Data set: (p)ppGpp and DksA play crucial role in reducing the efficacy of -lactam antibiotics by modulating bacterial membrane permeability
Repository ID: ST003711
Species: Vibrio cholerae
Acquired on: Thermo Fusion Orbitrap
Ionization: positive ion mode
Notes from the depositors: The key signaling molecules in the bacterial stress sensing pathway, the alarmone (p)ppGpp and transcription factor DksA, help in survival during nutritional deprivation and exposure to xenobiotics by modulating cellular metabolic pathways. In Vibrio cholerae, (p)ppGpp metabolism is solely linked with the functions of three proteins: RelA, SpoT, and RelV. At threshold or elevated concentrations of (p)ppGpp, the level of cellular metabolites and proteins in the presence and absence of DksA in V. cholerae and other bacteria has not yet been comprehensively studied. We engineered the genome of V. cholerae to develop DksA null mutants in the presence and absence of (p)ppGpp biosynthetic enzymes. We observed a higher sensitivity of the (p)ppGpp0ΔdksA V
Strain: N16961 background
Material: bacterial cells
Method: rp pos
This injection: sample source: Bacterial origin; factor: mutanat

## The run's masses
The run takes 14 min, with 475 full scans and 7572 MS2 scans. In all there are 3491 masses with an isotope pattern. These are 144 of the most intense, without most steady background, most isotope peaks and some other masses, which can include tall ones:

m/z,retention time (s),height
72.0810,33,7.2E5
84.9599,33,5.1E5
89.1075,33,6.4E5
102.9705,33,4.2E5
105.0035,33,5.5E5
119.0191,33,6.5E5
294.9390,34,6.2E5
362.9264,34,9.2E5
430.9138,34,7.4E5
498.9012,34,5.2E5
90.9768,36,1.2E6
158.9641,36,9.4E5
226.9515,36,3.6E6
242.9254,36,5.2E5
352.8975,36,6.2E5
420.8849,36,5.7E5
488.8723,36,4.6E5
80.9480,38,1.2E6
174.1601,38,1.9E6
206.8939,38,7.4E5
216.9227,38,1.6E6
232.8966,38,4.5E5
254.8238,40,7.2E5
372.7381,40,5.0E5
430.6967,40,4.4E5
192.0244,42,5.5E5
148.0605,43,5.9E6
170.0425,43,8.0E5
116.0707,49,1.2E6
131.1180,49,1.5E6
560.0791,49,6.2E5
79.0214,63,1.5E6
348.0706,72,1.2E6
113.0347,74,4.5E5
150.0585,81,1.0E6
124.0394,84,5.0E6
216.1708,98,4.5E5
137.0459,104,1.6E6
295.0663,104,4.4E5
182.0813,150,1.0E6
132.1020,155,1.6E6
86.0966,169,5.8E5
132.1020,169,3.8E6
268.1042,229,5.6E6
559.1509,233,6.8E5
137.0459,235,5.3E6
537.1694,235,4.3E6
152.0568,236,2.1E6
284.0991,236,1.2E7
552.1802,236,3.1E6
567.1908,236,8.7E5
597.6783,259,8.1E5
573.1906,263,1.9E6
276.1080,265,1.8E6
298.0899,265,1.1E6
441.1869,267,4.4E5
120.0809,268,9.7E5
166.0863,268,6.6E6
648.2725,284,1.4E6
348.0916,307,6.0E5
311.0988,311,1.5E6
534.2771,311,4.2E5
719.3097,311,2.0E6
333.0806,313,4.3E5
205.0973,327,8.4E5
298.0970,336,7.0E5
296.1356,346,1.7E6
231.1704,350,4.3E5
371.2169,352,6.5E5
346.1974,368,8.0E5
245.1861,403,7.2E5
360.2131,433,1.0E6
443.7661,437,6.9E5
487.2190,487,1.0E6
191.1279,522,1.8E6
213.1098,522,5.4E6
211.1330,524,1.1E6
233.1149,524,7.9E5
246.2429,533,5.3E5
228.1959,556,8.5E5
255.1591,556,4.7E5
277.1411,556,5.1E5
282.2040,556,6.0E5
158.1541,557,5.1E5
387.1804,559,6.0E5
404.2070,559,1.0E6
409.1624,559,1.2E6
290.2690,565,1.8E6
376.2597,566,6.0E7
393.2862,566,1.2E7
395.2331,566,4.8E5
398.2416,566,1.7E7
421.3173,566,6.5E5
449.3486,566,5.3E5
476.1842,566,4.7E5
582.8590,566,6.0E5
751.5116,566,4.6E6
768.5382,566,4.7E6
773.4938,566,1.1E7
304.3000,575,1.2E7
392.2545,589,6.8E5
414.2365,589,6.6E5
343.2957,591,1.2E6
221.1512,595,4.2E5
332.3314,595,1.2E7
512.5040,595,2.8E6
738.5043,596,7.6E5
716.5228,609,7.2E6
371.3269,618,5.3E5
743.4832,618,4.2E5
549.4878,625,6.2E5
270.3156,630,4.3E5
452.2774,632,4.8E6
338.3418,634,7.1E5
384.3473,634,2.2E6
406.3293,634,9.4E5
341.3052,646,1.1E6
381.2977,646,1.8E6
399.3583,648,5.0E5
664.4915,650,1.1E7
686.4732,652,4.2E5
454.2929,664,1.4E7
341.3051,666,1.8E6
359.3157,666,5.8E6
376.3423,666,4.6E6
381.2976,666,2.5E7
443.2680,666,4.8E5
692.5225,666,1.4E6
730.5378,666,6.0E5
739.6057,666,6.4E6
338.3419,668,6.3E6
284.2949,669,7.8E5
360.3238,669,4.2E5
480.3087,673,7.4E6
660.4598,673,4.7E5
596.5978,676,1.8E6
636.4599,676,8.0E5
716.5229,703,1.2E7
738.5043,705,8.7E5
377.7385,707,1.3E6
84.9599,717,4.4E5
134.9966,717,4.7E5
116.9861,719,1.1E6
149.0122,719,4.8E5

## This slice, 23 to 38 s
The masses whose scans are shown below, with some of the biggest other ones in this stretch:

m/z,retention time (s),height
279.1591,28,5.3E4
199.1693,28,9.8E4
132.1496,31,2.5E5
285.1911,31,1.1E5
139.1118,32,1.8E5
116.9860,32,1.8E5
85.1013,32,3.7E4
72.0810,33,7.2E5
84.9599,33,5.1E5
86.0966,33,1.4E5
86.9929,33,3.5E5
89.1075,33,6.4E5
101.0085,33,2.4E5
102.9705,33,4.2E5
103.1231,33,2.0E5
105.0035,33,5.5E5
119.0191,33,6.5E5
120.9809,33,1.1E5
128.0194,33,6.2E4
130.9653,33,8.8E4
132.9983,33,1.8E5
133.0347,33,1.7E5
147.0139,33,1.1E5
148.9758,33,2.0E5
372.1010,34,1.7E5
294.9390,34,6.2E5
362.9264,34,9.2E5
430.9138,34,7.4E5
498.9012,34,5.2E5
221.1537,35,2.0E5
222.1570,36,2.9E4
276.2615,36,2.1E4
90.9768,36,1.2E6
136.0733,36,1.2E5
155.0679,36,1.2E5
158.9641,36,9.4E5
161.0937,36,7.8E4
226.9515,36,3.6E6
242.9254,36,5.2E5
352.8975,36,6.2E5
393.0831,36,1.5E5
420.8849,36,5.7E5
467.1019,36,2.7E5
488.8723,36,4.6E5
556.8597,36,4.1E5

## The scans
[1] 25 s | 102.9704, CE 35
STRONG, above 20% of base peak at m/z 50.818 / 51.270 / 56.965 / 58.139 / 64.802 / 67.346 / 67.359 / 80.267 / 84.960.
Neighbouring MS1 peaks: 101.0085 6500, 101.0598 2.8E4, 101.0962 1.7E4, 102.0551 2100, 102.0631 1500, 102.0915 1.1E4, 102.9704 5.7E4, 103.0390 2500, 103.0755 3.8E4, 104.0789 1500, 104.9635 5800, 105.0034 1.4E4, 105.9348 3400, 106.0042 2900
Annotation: Reads as inorganic or metal-containing ion.

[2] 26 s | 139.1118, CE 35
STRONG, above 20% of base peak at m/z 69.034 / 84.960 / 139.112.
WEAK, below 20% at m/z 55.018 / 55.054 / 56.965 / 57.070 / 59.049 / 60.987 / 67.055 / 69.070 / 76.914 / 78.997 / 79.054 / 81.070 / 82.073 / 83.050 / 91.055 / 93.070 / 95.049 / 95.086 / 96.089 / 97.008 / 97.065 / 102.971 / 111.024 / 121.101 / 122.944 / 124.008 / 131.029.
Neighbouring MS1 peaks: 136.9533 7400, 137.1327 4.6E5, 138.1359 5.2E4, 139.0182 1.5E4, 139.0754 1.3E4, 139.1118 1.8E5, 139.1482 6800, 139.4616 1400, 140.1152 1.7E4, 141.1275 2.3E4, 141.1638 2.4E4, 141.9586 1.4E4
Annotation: Ion C9H15O+, likely [M+H]+ of C9H14O; structure open.
Peak assignments:
139.112 C9H15O+ (precursor)
121.101 C9H13+
97.065 C6H9O+
95.086 C7H11+
95.049 C6H7O+
93.070 C7H9+
91.055 C7H7+
83.050 C5H7O+
81.070 C6H9+
79.054 C6H7+
69.070 C5H9+
69.034 C4H5O+
67.055 C5H7+
57.070 C4H9+
55.054 C4H7+
Possible structures for C9H14O [M+H]+ (probability):
Isophorone, CC1=CC(=O)CC(C)(C)C1: 0.49
3,4,5-trimethylcyclohex-2-en-1-one, CC1=CC(=O)CC(C)C1C: 0.09
3,5-dimethylcyclohept-2-en-1-one, CC1=CC(=O)CCC(C)C1: 0.05
5-ethyl-3-methylcyclohex-2-en-1-one, CCC1CC(=O)C=C(C)C1: 0.05
none of these: 0.32

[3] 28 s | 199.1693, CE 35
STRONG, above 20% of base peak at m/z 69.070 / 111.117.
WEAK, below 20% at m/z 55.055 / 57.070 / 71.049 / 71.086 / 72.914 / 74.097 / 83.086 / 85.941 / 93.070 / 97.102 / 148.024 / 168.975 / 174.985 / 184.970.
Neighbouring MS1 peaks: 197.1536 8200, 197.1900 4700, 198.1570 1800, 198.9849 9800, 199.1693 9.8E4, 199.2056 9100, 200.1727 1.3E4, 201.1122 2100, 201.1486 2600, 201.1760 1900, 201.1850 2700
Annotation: Ion C12H23O2+, likely [M+H]+ of C12H22O2; structure open.
Peak assignments:
111.117 C8H15+
93.070 C7H9+
83.086 C6H11+
71.049 C4H7O+
69.070 C5H9+
57.070 C4H9+
55.055 C4H7+

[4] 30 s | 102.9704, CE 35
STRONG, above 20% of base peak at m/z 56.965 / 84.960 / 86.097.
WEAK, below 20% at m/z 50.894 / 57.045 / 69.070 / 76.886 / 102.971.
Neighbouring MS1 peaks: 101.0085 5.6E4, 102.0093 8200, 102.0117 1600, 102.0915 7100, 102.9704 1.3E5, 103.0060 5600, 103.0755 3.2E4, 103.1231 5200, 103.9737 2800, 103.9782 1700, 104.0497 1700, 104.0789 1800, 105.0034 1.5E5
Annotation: Reads as inorganic or metal-containing ion.

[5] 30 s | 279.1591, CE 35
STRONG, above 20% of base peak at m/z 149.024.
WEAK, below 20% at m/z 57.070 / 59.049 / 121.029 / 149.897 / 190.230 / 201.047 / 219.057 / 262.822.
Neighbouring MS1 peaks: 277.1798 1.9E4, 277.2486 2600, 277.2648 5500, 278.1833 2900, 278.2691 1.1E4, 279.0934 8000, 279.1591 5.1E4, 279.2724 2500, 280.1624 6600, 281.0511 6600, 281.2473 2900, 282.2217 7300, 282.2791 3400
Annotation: [M+H]+ of C16H22O4; probably Dibutyl phthalate, CCCCOC(=O)c1ccccc1C(=O)OCCCC or a near isomer.
Peak assignments:
149.024 C8H5O3+
121.029 C7H5O2+
57.070 C4H9+

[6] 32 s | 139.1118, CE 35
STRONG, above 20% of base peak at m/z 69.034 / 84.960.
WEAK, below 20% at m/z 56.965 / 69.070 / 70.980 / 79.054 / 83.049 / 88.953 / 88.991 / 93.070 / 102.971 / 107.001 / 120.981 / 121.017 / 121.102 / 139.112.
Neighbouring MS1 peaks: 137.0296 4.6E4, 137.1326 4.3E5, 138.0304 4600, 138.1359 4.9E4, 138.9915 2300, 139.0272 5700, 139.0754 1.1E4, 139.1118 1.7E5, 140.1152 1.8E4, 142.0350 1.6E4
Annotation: Ion C9H15O+, likely [M+H]+ of C9H14O; structure open. Some main peaks are unassigned, so the spectrum may be mixed.

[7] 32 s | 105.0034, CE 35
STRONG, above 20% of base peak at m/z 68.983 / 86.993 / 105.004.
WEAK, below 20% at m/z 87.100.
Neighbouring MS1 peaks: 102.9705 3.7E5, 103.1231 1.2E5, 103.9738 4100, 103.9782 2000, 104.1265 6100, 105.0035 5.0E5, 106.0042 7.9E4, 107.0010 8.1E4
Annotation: Probably not a sample metabolite as such: magnesium adduct ion, MgCH5O4+.

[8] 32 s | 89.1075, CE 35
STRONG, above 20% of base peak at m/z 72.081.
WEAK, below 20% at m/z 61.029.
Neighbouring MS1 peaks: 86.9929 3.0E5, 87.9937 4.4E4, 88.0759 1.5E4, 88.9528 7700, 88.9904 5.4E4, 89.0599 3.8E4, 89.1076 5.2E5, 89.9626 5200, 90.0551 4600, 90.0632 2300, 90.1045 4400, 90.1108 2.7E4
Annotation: Putrescine, NCCCCN; C4H12N2, [M+H]+. No standard was run. Likely class: Organonitrogen compounds.
Peak assignments:
72.081 C4H10N+
Possible structures for C4H12N2 [M+H]+ (probability):
Putrescine, NCCCCN: 0.93
none of these: 0.07

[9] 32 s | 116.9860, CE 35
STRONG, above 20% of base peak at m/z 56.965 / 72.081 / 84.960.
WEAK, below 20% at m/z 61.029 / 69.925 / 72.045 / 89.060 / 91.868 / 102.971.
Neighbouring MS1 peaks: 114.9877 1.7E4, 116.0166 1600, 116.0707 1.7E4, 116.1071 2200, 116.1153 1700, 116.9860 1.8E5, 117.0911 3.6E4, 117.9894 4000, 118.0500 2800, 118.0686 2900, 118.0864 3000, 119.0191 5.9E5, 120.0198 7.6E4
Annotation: Probably not a sample metabolite as such: calcium adduct ion, CaC2H5O3+.

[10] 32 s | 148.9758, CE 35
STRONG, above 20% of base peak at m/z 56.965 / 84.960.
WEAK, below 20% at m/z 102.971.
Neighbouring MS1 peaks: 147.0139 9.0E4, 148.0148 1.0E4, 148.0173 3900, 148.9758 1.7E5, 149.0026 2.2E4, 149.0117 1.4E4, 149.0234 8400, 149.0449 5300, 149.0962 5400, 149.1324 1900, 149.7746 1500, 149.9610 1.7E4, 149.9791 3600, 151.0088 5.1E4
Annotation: Reads as inorganic or metal-containing ion.

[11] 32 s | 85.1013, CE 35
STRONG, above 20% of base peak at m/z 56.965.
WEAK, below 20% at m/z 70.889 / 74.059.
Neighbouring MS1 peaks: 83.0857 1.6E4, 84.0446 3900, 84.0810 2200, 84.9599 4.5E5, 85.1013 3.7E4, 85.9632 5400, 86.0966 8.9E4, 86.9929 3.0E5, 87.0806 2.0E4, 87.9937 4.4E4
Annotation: Best ion formula, uncertain: C6H13+. Some main peaks are unassigned, so the spectrum may be mixed. The spectrum may be mixed.

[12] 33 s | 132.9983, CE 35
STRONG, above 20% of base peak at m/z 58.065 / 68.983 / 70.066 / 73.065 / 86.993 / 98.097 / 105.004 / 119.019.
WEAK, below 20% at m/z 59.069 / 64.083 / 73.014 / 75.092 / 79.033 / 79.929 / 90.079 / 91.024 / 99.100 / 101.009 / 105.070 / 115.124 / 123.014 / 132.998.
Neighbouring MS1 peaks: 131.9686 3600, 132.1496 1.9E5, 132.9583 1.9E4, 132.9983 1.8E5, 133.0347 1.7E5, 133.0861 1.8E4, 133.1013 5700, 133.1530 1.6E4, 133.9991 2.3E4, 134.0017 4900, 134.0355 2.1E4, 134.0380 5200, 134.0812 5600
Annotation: Probably not a sample metabolite as such: magnesium adduct ion, MgC2H5O5+. The spectrum may be mixed.

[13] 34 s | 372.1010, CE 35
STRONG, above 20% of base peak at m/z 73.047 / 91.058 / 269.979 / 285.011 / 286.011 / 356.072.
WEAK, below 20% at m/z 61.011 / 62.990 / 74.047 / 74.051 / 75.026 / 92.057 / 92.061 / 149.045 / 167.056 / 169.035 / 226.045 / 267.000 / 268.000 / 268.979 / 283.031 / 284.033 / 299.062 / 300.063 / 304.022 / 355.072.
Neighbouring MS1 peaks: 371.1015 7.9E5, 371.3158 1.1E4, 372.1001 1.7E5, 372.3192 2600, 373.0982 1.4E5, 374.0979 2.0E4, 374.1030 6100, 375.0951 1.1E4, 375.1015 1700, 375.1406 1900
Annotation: Reads as metal adduct ion. This scan alone may not settle the call.

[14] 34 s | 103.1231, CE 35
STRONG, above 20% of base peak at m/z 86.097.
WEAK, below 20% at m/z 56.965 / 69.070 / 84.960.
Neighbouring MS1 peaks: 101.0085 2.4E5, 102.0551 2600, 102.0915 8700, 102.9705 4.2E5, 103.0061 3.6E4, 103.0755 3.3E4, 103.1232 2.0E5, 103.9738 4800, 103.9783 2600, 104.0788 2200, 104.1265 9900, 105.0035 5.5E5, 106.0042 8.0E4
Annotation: Ion C5H15N2+, likely [M+H]+ of C5H14N2; structure open. This scan alone may not settle the call. The spectrum may be mixed.
Peak assignments:
86.097 C5H12N+
Possible structures for C5H14N2 [M+H]+ (probability):
Cadaverine, NCCCCCN: 0.25
none of these: 0.75

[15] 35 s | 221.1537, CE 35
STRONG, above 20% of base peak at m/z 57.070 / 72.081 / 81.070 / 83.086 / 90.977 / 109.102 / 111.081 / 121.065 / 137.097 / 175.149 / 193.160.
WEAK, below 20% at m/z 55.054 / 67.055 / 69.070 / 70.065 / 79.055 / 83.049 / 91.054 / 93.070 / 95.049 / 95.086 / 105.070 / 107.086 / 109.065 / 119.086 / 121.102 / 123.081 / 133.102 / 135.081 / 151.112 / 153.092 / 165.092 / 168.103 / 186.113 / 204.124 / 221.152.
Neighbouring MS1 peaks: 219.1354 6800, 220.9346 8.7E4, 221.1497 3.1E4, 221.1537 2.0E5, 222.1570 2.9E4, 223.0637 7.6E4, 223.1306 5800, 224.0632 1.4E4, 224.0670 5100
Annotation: The ion is C14H21O2+.
Peak assignments:
221.152 C14H21O2+ (precursor)
193.160 C13H21O+
175.149 C13H19+
165.092 C10H13O2+
153.092 C9H13O2+
151.112 C10H15O+
137.097 C9H13O+
135.081 C9H11O+
133.102 C10H13+
123.081 C8H11O+
121.102 C9H13+
121.065 C8H9O+
119.086 C9H11+
111.081 C7H11O+
109.102 C8H13+
109.065 C7H9O+
107.086 C8H11+
105.070 C8H9+
95.086 C7H11+
95.049 C6H7O+
93.070 C7H9+
91.054 C7H7+
83.086 C6H11+
83.049 C5H7O+
81.070 C6H9+
79.055 C6H7+
69.070 C5H9+
67.055 C5H7+
57.070 C4H9+
55.054 C4H7+

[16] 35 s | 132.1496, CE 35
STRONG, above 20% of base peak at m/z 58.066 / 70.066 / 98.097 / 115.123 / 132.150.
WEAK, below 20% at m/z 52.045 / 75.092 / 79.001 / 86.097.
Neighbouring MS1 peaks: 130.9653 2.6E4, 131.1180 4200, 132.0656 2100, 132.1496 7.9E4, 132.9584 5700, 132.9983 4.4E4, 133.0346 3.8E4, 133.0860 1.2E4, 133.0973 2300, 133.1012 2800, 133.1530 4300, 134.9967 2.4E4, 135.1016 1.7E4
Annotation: The ion is C6H18N3+.
Peak assignments:
132.150 C6H18N3+ (precursor)
115.123 C6H15N2+
86.097 C5H12N+
75.092 C3H11N2+
70.066 C4H8N+
58.066 C3H8N+

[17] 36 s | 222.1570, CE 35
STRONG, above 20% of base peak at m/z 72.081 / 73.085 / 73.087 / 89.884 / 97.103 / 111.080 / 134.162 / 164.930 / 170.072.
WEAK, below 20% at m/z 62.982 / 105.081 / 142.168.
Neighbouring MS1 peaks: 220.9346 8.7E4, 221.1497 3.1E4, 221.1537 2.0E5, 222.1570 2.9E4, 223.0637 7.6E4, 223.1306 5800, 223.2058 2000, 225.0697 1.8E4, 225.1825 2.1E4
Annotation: Best ion formula, uncertain: C14H21O2+. The selected precursor is its M+1 isotope peak.

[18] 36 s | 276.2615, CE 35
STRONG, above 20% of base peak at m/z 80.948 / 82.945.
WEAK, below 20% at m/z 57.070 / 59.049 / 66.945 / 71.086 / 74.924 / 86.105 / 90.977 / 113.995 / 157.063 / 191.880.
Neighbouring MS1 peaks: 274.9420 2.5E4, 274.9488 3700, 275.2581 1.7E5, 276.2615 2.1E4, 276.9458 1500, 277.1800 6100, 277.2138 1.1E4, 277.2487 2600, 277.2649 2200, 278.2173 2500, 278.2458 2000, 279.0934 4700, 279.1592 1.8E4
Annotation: The ion is C16H35O3+. The selected precursor is its M+1 isotope peak.

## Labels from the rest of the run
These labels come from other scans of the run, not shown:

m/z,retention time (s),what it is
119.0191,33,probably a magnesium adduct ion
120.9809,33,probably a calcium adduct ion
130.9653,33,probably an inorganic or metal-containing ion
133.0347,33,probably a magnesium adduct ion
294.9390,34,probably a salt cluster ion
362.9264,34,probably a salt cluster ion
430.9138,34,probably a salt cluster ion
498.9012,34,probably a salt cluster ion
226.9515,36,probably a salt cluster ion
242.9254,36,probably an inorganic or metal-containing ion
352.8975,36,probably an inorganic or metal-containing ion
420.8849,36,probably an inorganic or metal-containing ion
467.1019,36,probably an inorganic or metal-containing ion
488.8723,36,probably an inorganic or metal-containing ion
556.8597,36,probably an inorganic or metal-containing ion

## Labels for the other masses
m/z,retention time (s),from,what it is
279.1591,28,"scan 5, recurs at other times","likely Dibutyl phthalate or an isomer, C16H22O4 [M+H]+, usually a lab contaminant (perhaps background, or a peak's tail)"
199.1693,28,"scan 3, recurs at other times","probably C12H22O2 [M+H]+ (perhaps background, or a peak's tail)"
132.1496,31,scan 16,C6H18N3+
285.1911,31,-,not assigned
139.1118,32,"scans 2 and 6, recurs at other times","probably C9H14O [M+H]+ (perhaps background, or a peak's tail)"
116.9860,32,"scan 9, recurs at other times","probably a calcium adduct ion (perhaps background, or a peak's tail)"
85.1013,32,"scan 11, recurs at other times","tentatively C6H13+ (the spectrum may be mixed) (perhaps background, or a peak's tail)"
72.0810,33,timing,probably [M+H-NH3]+ of the molecule that gives 89.1075 (Putrescine)
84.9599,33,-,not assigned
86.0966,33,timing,probably [M+H-NH3]+ of the molecule that gives 103.1231 (C5H14N2)
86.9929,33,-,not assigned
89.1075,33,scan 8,"Putrescine, C4H12N2 [M+H]+"
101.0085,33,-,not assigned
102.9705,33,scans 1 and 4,probably an inorganic or metal-containing ion
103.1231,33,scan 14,probably C5H14N2 [M+H]+ (the spectrum may be mixed)
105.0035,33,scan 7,probably a magnesium adduct ion
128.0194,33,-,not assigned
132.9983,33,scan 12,probably a magnesium adduct ion
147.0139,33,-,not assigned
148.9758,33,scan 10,probably an inorganic or metal-containing ion
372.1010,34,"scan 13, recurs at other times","probably a metal adduct ion (perhaps background, or a peak's tail)"
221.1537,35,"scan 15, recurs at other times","C14H21O2+ (perhaps background, or a peak's tail)"
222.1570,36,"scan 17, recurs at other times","perhaps an isotope peak of C14H21O2+ (perhaps background, or a peak's tail)"
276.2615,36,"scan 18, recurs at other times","perhaps an isotope peak of C16H35O3+ (perhaps background, or a peak's tail)"
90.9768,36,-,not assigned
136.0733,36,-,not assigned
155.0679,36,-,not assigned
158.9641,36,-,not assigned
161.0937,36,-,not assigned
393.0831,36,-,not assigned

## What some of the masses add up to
- At 33 s, 2 masses probably come from one molecule, Putrescine (C4H12N2): 89.1075 [M+H]+ and 72.0810 [M+H-NH3]+.
- At 33 s, 2 masses probably come from one molecule, C5H14N2: 103.1231 [M+H]+ and 86.0966 [M+H-NH3]+.